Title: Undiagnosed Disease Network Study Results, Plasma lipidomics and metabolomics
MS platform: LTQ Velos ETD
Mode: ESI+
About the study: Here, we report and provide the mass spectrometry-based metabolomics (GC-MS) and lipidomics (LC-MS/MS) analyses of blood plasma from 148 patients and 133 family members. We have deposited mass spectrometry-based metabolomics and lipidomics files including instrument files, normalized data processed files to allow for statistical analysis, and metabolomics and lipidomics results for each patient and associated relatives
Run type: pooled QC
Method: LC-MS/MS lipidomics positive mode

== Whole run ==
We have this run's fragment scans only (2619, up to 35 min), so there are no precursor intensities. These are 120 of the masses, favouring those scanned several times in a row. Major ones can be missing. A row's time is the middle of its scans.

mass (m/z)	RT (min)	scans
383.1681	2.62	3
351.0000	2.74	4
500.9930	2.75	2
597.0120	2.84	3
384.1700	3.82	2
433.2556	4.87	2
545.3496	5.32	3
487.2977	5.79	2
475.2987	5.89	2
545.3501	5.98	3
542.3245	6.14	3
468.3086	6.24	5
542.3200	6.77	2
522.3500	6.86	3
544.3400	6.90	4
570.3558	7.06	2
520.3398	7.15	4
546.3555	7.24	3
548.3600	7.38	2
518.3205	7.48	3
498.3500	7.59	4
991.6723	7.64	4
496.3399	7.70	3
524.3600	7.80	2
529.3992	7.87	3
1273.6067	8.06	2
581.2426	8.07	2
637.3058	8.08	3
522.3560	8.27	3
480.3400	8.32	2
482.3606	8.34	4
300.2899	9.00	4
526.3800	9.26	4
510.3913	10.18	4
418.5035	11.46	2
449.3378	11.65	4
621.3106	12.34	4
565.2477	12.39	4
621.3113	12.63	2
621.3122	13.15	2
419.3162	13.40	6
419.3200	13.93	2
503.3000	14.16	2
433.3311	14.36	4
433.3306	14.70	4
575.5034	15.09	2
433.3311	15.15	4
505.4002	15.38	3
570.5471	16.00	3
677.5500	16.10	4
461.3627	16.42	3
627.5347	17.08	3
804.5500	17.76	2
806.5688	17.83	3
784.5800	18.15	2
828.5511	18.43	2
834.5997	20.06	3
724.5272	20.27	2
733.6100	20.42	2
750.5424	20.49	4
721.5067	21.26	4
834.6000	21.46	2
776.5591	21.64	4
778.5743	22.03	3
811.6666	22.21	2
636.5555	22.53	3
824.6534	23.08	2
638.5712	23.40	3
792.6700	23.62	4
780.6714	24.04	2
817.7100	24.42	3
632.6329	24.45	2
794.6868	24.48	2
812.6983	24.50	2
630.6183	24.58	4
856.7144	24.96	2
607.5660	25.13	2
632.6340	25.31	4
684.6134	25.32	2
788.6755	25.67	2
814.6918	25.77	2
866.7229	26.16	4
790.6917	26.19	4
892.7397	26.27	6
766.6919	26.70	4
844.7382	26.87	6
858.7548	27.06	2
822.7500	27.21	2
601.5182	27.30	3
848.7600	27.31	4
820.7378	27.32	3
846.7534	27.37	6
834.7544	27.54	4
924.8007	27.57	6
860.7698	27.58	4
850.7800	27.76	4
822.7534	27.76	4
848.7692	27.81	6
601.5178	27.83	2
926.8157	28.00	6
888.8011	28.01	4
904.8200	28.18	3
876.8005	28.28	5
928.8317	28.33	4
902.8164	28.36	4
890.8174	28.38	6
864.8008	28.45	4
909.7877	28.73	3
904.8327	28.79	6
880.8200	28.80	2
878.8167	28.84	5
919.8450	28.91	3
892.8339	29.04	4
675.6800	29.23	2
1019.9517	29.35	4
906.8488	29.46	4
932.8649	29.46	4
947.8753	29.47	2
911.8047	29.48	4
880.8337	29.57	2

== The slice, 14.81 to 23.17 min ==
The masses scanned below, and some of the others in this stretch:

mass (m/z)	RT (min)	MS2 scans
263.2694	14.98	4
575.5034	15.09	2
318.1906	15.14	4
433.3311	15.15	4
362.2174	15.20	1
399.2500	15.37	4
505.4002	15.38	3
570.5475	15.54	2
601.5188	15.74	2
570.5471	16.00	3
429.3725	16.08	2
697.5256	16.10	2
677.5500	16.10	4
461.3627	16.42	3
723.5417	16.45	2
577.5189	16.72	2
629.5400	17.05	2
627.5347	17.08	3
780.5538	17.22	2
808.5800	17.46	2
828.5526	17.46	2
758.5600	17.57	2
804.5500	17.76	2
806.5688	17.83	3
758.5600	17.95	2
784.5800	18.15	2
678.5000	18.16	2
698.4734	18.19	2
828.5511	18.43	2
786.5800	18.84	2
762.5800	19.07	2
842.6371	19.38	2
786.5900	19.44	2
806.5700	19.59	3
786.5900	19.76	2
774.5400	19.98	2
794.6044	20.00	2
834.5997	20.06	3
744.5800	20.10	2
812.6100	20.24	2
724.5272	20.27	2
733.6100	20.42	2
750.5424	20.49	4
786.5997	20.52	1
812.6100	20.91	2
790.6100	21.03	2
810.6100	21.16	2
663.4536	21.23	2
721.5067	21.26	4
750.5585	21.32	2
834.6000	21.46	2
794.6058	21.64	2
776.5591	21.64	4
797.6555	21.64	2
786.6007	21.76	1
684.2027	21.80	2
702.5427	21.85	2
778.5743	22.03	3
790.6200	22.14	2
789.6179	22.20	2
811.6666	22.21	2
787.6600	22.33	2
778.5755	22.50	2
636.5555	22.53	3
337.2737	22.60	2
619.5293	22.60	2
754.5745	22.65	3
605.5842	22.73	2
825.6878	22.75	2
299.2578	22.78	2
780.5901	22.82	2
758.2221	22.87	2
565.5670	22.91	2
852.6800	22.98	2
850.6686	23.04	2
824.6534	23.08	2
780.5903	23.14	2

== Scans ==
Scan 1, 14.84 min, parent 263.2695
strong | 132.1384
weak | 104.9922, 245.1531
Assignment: Tentative composition C14H35N2O2+.
Annotated peaks:
- 132.1384 C7H18NO+

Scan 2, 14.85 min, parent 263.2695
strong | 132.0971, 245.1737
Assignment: Tentative composition C14H35N2O2+. This scan alone may not settle the call. Much of the strong signal is not assigned to this ion.

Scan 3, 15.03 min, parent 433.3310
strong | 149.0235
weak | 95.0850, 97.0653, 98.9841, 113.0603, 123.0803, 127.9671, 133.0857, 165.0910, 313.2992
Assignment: Tentative composition C27H45O4+.
Annotated peaks:
- 149.0235 C8H5O3+
- 123.0803 C8H11O+
- 113.0603 C6H9O2+

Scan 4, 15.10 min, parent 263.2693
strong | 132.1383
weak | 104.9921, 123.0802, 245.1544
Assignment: Tentative composition C14H35N2O2+.
Annotated peaks:
- 132.1383 C7H18NO+

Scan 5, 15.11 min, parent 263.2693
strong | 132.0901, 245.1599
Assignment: Tentative composition C14H35N2O2+. This scan alone may not settle the call.

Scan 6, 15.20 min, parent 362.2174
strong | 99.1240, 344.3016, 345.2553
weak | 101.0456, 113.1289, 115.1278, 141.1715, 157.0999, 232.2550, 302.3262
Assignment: Ion formula C17H32NO7+; adduct and structure open. This scan alone may not settle the call.

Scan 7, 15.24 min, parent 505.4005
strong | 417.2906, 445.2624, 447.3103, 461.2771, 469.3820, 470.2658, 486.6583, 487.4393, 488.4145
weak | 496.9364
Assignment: Tentative composition C30H53N2O4+. This scan alone may not settle the call.

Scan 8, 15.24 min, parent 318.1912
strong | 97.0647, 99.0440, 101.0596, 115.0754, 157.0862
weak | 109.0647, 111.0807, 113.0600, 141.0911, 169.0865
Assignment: Likely formula C15H24O6 ([M+NH4]+, ion C15H28NO6+).
Candidates for C15H24O6 [M+NH4]+, with the chance of each:
- CC=COC1C(C2COC(C)(C)O2)OC2OC(C)(C)OC21: 11%
- not listed: 89%
Annotated peaks:
- 169.0865 C9H13O3+
- 157.0862 C8H13O3+
- 141.0911 C8H13O2+
- 115.0754 C6H11O2+
- 113.0600 C6H9O2+
- 111.0807 C7H11O+
- 109.0647 C7H9O+
- 101.0596 C5H9O2+
- 99.0440 C5H7O2+
- 97.0647 C6H9O+

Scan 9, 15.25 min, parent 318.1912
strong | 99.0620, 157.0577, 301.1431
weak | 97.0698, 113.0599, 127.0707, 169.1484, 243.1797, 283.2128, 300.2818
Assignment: Ion formula C15H28NO6+; adduct and structure open. This scan alone may not settle the call. Much of the strong signal is not assigned to this ion.

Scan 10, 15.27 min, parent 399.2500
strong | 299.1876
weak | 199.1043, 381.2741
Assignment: Ion formula C18H40O7P+; adduct and structure open. This scan alone may not settle the call.

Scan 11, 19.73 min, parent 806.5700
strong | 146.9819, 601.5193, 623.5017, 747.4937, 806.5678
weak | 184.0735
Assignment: Likely the lipid PC 36:3 (C44H82NO8P, [M+Na]+).
Annotated peaks:
- 806.5678 precursor
- 747.4937 C41H73NaO8P+ (loss of C3H9N)
- 146.9819 C2H5NaO4P+

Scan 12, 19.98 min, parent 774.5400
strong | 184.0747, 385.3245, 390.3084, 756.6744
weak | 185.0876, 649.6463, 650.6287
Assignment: Tentative composition C45H77NO7P+. This scan alone may not settle the call.

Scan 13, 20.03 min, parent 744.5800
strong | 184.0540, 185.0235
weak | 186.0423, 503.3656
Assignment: Tentative composition C42H81NO7P+. The selected precursor is its M+2 isotope peak.

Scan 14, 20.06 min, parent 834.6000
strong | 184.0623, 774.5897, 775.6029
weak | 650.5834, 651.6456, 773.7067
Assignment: Tentative composition C48H85NO8P+. This scan alone may not settle the call.

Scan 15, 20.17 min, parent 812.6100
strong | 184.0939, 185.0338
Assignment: Tentative composition C46H85NO8P+. The selected precursor is its M+2 isotope peak.

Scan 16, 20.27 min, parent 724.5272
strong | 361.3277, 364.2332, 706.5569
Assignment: Ion formula C41H75NO7P+; adduct and structure open. This scan alone may not settle the call.

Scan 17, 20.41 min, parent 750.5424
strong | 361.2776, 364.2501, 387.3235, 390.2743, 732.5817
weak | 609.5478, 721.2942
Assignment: Tentative composition C43H77NO7P+.

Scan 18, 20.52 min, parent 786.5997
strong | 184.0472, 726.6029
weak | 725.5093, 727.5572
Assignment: Tentative composition C44H85NO8P+. This scan alone may not settle the call. Much of the strong signal is not assigned to this ion.

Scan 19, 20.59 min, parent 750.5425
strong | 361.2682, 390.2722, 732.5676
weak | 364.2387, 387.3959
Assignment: Ion formula C43H77NO7P+; adduct and structure open. This scan alone may not settle the call. Much of the strong signal is not assigned to this ion.

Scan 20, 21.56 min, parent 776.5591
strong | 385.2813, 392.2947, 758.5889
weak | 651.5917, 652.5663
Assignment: Ion formula C45H79NO7P+; adduct and structure open.
Annotated peaks:
- 392.2947 C27H38NO+

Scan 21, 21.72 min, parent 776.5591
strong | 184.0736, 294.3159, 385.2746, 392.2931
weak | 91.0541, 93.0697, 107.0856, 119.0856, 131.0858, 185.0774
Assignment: Ion formula C45H79NO7P+; adduct and structure open.
Annotated peaks:
- 392.2931 C20H43NO4P+
- 385.2746 C25H37O3+
- 294.3159 C20H40N+
- 184.0736 C5H15NO4P+
- 131.0858 C10H11+
- 119.0856 C9H11+
- 107.0856 C8H11+
- 93.0697 C7H9+
- 91.0541 C7H7+

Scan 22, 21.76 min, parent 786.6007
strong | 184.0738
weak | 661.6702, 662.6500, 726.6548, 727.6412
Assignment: Lipid: PC 36:2 (C44H84NO8P, [M+H]+).
Annotated peaks:
- 184.0738 C5H15NO4P+

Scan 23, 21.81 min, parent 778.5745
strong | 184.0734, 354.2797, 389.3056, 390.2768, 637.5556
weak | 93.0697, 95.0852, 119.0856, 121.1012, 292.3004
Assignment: Ion formula C45H81NO7P+; adduct and structure open.
Annotated peaks:
- 637.5556 C43H73O3+
- 390.2768 C20H41NO4P+
- 389.3056 C25H41O3+
- 354.2797 C24H36NO+
- 292.3004 C20H38N+
- 184.0734 C5H15NO4P+
- 121.1012 C9H13+
- 119.0856 C9H11+
- 95.0852 C7H11+
- 93.0697 C7H9+

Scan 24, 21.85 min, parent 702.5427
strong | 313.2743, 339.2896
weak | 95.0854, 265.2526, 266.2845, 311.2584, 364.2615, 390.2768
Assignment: Likely formula C39H76NO7P ([M+H]+, ion C39H77NO7P+). Class: Glycerophospholipids.
Annotated peaks:
- 364.2615 C18H39NO4P+
- 339.2896 C21H39O3+
- 313.2743 C19H37O3+
- 311.2584 C19H35O3+
- 266.2845 C18H36N+

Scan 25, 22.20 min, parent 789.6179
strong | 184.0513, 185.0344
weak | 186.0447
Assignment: Tentative composition C44H87NO8P+. The selected precursor is its M+1 isotope peak.

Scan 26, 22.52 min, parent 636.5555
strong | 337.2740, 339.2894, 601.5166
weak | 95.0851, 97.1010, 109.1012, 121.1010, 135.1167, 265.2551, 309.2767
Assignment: Lipid: DG 18:1_18:2 (C39H70O5, [M+NH4]+).
Annotated peaks:
- 601.5166 C39H69O4+ (loss of H2O + NH3)
- 339.2894 C21H39O3+
- 337.2740 C21H37O3+
- 135.1167 C10H15+
- 121.1010 C9H13+
- 109.1012 C8H13+
- 97.1010 C7H13+
- 95.0851 C7H11+

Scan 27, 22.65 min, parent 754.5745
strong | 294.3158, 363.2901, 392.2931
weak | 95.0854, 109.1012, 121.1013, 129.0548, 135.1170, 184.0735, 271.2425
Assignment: Ion formula C43H81NO7P+; adduct and structure open.
Annotated peaks:
- 392.2931 C20H43NO4P+
- 363.2901 C23H39O3+
- 294.3158 C20H40N+
- 271.2425 C20H31+
- 184.0735 C5H15NO4P+
- 135.1170 C10H15+
- 129.0548 C6H9O3+
- 121.1013 C9H13+
- 109.1012 C8H13+
- 95.0854 C7H11+

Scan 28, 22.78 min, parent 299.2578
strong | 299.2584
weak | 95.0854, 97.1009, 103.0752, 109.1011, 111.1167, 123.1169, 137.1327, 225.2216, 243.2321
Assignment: Ion formula C18H35O3+; adduct and structure open.
Annotated peaks:
- 299.2584 precursor
- 243.2321 C15H31O2+ (loss of C3H4O)
- 225.2216 C15H29O+ (loss of C3H6O2)
- 137.1327 C10H17+
- 123.1169 C9H15+
- 111.1167 C8H15+
- 109.1011 C8H13+
- 103.0752 C5H11O2+
- 97.1009 C7H13+
- 95.0854 C7H11+

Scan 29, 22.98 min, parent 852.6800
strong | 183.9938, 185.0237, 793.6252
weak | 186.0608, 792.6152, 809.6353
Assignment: Likely formula C50H94NO7P ([M+H]+, ion C50H95NO7P+). Class: Glycerophospholipids. This scan alone may not settle the call.

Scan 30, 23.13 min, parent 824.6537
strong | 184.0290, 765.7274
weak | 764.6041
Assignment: Tentative composition C48H91NO7P+. This scan alone may not settle the call.
Annotated peaks:
- 184.0290 C8H9O3P+•

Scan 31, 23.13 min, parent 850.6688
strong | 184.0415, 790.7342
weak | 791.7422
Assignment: Tentative composition C50H93NO7P+. This scan alone may not settle the call. Much of the strong signal is not assigned to this ion.

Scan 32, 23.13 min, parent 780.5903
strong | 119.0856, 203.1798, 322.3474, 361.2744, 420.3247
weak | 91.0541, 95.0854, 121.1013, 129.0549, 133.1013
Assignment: Ion formula C45H83NO7P+; adduct and structure open.
Annotated peaks:
- 361.2744 C23H37O3+
- 322.3474 C22H44N+
- 203.1798 C15H23+
- 133.1013 C10H13+
- 129.0549 C6H9O3+
- 121.1013 C9H13+
- 119.0856 C9H11+
- 95.0854 C7H11+
- 91.0541 C7H7+

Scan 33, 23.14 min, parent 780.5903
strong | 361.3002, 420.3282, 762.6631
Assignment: Ion formula C45H83NO7P+; adduct and structure open. Class: Glycerophospholipids.
Annotated peaks:
- 420.3282 C29H42NO+

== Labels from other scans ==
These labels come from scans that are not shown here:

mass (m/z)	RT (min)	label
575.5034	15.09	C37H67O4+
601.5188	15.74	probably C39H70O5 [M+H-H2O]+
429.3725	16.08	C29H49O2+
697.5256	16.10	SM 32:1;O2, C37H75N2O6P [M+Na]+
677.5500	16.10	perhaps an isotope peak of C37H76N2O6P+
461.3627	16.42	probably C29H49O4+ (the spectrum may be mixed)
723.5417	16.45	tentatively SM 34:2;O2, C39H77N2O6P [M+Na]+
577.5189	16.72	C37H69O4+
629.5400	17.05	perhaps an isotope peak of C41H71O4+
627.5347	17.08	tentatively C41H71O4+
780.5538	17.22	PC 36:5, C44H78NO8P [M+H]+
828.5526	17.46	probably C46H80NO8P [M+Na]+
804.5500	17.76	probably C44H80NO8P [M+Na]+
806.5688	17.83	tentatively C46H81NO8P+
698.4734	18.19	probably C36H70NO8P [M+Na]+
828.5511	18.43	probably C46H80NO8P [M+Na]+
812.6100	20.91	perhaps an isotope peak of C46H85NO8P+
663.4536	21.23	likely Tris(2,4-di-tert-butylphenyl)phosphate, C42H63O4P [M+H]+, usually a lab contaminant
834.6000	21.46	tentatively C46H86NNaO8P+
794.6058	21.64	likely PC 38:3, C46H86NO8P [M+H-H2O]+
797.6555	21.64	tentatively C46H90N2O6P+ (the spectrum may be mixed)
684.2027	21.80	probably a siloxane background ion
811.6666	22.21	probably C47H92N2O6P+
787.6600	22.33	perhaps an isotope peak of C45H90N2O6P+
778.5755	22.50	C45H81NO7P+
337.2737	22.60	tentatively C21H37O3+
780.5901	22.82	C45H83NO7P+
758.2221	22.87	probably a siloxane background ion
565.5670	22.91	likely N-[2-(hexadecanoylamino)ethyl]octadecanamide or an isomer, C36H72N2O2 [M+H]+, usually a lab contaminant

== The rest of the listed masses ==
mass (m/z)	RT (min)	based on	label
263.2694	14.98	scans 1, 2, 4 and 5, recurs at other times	tentatively C14H35N2O2+ (perhaps background, or a peak's tail)
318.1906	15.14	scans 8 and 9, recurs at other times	probably C15H24O6 [M+NH4]+ (perhaps background, or a peak's tail)
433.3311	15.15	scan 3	tentatively C27H45O4+
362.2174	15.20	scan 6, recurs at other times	probably C17H32NO7+ (perhaps background, or a peak's tail)
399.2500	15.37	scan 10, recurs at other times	probably C18H40O7P+ (perhaps background, or a peak's tail)
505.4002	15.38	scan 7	tentatively C30H53N2O4+
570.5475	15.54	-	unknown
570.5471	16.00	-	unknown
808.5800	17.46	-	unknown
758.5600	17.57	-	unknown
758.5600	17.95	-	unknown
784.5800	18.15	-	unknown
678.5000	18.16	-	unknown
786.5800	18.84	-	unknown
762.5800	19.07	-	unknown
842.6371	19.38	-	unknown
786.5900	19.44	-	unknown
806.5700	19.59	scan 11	likely PC 36:3, C44H82NO8P [M+Na]+
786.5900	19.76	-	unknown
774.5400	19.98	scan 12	tentatively C45H77NO7P+
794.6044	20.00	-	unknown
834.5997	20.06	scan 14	tentatively C48H85NO8P+
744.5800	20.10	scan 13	perhaps an isotope peak of C42H81NO7P+
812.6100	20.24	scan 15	perhaps an isotope peak of C46H85NO8P+
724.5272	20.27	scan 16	probably C41H75NO7P+
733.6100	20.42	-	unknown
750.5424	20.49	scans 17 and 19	tentatively C43H77NO7P+
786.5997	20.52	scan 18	tentatively C44H85NO8P+ (the spectrum may be mixed)
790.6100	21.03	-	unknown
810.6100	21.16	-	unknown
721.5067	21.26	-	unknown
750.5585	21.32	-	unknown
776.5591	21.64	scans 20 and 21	C45H79NO7P+
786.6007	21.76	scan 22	PC 36:2, C44H84NO8P [M+H]+
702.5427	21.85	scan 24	probably C39H76NO7P [M+H]+
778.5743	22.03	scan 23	C45H81NO7P+
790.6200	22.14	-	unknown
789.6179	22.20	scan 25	perhaps an isotope peak of C44H87NO8P+
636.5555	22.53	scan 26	DG 18:1_18:2, C39H70O5 [M+NH4]+
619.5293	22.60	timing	probably [M+H]+ of the molecule that gives 636.5555 (DG 18:1_18:2)
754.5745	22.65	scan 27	C43H81NO7P+
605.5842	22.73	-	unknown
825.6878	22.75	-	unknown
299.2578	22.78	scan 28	C18H35O3+
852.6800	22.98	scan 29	probably C50H94NO7P [M+H]+
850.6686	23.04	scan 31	tentatively C50H93NO7P+ (the spectrum may be mixed)
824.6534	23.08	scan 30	tentatively C48H91NO7P+
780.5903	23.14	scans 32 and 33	C45H83NO7P+

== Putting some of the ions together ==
- At 22.53 min, 2 masses probably come from one molecule, DG 18:1_18:2 (C39H70O5): 636.5555 [M+NH4]+ and 619.5293 [M+H]+.